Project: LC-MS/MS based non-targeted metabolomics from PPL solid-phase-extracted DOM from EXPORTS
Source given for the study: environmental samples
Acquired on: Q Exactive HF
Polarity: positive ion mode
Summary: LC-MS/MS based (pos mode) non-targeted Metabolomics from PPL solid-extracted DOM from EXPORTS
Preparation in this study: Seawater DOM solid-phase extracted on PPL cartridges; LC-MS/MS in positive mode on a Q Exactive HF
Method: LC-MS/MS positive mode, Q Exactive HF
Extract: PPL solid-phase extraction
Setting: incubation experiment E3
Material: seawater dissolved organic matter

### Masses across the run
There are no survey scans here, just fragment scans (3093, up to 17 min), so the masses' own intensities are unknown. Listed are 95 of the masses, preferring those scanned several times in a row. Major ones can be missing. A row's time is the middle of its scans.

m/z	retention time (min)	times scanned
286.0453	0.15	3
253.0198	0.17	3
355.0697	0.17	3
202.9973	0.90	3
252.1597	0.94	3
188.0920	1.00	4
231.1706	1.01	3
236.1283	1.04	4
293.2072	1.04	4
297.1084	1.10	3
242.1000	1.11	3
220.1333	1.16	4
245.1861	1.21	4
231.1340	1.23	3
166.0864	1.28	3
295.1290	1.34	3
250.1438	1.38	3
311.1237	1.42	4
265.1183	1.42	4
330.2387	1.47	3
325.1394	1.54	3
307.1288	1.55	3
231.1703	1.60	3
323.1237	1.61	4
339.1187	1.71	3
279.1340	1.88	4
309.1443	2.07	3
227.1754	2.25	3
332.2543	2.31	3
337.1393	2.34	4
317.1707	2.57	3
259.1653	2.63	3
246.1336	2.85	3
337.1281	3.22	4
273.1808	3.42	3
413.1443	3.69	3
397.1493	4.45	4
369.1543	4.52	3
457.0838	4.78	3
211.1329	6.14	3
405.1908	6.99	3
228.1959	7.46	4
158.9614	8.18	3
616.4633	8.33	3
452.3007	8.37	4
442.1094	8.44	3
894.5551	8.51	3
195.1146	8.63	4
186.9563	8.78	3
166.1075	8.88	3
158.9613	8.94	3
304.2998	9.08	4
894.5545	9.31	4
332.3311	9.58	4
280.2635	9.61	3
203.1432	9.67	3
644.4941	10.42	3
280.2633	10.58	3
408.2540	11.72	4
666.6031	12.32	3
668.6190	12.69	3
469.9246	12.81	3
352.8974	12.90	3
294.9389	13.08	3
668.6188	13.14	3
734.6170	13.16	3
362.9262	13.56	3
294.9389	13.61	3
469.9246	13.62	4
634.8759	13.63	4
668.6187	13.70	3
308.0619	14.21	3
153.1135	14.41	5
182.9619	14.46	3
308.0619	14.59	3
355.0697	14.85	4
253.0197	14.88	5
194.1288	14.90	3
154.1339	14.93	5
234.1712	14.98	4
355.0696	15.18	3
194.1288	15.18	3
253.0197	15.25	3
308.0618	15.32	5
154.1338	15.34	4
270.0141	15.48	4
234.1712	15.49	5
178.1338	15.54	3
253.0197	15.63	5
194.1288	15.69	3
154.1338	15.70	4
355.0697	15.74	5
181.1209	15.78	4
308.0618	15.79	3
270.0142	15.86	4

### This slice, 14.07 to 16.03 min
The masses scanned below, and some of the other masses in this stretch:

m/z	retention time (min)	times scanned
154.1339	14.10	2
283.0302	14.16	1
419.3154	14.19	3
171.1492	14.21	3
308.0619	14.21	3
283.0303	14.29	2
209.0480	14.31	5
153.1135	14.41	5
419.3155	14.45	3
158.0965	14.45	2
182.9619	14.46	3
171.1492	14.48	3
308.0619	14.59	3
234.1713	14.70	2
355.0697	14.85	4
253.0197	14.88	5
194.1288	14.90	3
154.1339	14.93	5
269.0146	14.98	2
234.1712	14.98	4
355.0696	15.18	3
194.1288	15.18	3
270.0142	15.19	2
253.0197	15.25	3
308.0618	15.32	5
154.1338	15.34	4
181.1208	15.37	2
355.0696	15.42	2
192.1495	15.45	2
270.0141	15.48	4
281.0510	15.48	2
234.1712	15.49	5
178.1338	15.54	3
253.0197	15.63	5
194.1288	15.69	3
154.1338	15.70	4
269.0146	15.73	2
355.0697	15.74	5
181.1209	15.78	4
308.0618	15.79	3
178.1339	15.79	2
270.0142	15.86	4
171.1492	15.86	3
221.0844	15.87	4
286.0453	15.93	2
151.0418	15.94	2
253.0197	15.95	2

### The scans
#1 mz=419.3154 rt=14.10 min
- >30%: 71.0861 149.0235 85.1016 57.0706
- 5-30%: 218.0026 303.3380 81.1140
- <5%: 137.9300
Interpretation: Ion C26H43O4+, likely [M+H]+ of C26H42O4; structure open. (p = 0.97).
Fragment ions: 57.0706 = C4H9+ | 71.0861 = C5H11+ | 85.1016 = C6H13+ | 149.0235 = C8H5O3+

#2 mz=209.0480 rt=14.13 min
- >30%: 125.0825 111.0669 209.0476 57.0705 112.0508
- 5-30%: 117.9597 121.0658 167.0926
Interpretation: Fragments with one fitting formula: 111.0669 C4H7N4+, 57.0705 C4H9+.

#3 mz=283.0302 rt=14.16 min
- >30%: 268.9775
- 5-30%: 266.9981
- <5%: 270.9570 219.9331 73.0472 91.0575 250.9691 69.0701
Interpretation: Likely inorganic or metal-containing ion. (p = 0.80)

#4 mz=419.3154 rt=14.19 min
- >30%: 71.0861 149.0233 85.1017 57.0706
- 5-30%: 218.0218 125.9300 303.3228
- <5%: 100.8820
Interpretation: Ion C26H43O4+, likely [M+H]+ of C26H42O4; structure open. (p = 0.97).
Fragment ions: 57.0706 = C4H9+ | 71.0861 = C5H11+ | 85.1017 = C6H13+ | 149.0233 = C8H5O3+

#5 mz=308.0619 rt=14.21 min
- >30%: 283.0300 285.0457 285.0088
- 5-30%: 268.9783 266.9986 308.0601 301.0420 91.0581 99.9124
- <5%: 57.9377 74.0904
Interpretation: Likely metal adduct ion. (p = 0.62)

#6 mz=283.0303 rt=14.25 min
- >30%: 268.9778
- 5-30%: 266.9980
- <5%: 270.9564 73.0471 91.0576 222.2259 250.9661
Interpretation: Likely inorganic or metal-containing ion. (p = 0.80)

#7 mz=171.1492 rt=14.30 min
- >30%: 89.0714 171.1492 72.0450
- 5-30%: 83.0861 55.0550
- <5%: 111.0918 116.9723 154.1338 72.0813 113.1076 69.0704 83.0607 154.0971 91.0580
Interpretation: Ion C9H19N2O+, likely [M+H]+ of C9H18N2O; structure open. (p = 0.90).
Fragment ions: 55.0550 = C4H7+ | 72.0450 = C3H6NO+ | 83.0861 = C6H11+ | 89.0714 = C3H9N2O+ | 111.0918 = C6H11N2+ | 171.1492 = C9H19N2O+ precursor
Structure candidates for C9H18N2O [M+H]+, most likely first: 3-Cyclohexyl-1,1-dimethylurea, CN(C)C(=O)NC1CCCCC1 14% | other 86%

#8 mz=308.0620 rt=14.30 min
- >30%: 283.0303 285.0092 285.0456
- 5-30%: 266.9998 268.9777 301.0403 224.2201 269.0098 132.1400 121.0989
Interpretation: Likely metal adduct ion. (p = 0.62)

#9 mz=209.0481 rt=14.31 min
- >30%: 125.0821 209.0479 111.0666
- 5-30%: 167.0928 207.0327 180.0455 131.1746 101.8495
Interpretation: Fragments with one fitting formula: 111.0666 C4H7N4+.

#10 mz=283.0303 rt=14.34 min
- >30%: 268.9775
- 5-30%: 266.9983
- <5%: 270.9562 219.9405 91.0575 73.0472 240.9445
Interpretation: Likely inorganic or metal-containing ion. (p = 0.80)

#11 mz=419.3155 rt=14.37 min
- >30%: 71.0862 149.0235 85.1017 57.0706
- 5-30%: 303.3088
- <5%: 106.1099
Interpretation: Ion C26H43O4+, likely [M+H]+ of C26H42O4; structure open. (p = 0.98).
Fragment ions: 57.0706 = C4H9+ | 71.0862 = C5H11+ | 85.1017 = C6H13+ | 149.0235 = C8H5O3+

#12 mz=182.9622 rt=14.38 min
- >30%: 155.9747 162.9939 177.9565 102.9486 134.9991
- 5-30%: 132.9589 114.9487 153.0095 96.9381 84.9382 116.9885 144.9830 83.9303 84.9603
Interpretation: Likely inorganic or metal-containing ion. (p = 0.80)

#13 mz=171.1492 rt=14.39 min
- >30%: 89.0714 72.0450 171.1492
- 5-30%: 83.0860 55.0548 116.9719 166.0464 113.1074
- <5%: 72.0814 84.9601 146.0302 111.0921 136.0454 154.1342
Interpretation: Ion C9H19N2O+, likely [M+H]+ of C9H18N2O; structure open. (p = 0.89).
Fragment ions: 55.0548 = C4H7+ | 72.0450 = C3H6NO+ | 83.0860 = C6H11+ | 89.0714 = C3H9N2O+ | 113.1074 = C6H13N2+ | 171.1492 = C9H19N2O+ precursor
Structure candidates for C9H18N2O [M+H]+, most likely first: 3-Cyclohexyl-1,1-dimethylurea, CN(C)C(=O)NC1CCCCC1 14% | other 86%

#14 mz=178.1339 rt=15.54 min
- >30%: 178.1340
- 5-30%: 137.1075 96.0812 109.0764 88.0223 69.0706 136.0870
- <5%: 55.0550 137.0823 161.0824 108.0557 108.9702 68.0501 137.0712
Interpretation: Composition C10H16N3+; not identified further. (p = 0.99).
Fragment ions: 55.0550 = C4H7+ | 68.0501 = C4H6N+ | 69.0706 = C5H9+ | 96.0812 = C6H10N+ | 108.0557 = C5H6N3+ | 109.0764 = C6H9N2+ | 136.0870 = C7H10N3+ | 137.1075 = C8H13N2+ | 178.1340 = C10H16N3+ precursor

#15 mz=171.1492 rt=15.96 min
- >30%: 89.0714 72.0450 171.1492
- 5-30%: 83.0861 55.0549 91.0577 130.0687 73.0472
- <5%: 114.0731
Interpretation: Ion C9H19N2O+, likely [M+H]+ of C9H18N2O; structure open. (p = 0.89).
Fragment ions: 55.0549 = C4H7+ | 72.0450 = C3H6NO+ | 83.0861 = C6H11+ | 89.0714 = C3H9N2O+ | 171.1492 = C9H19N2O+ precursor
Structure candidates for C9H18N2O [M+H]+, most likely first: 3-Cyclohexyl-1,1-dimethylurea, CN(C)C(=O)NC1CCCCC1 14% | other 86%

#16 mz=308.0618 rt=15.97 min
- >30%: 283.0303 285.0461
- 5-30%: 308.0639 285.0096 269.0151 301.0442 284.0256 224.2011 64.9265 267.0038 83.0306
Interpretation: Likely metal adduct ion. (p = 0.62)

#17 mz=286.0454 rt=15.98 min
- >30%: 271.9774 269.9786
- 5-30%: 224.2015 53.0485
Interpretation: Likely inorganic or metal-containing ion. (p = 0.80)

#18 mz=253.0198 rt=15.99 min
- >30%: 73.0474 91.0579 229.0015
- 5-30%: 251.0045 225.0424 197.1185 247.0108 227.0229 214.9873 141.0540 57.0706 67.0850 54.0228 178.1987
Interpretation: Probably not a sample metabolite as such: iron adduct ion, FeC7H17O4S+. (p = 0.92)

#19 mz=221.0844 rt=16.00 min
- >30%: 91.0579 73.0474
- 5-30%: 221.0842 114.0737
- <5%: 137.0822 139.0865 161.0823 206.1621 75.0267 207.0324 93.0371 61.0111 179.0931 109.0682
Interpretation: Likely metal adduct ion. (p = 0.97)

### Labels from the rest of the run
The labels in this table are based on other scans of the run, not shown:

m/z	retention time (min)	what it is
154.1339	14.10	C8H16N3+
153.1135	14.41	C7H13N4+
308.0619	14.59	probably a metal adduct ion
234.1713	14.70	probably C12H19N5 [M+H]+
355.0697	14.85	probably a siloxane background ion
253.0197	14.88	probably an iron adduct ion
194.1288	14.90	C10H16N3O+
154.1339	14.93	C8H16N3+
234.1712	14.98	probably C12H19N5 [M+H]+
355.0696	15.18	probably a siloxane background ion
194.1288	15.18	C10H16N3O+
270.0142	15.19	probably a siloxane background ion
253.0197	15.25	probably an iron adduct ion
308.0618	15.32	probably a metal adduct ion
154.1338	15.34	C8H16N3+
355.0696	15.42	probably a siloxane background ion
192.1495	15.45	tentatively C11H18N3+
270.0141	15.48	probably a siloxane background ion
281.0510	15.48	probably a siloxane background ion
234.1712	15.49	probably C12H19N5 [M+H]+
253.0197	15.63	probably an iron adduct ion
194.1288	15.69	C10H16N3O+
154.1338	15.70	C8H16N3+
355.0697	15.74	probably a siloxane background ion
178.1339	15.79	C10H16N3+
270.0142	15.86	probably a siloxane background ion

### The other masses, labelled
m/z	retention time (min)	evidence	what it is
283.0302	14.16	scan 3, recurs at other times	probably an inorganic or metal-containing ion (perhaps background, or a peak's tail)
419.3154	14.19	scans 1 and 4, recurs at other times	probably C26H42O4 [M+H]+ (perhaps background, or a peak's tail)
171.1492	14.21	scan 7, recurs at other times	probably C9H18N2O [M+H]+ (perhaps background, or a peak's tail)
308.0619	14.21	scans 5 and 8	probably a metal adduct ion
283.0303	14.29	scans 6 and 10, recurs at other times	probably an inorganic or metal-containing ion (perhaps background, or a peak's tail)
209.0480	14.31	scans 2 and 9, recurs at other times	unknown (perhaps background, or a peak's tail)
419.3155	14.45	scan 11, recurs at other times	probably C26H42O4 [M+H]+ (perhaps background, or a peak's tail)
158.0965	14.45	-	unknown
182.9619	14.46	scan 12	probably an inorganic or metal-containing ion
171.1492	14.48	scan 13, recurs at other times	probably C9H18N2O [M+H]+ (perhaps background, or a peak's tail)
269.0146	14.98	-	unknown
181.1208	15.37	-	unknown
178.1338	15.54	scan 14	C10H16N3+
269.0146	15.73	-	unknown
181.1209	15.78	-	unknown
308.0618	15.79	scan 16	probably a metal adduct ion
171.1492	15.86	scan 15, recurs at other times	probably C9H18N2O [M+H]+ (perhaps background, or a peak's tail)
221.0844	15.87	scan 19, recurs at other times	probably a metal adduct ion (perhaps background, or a peak's tail)
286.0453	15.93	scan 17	probably an inorganic or metal-containing ion
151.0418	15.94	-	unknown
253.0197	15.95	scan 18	probably an iron adduct ion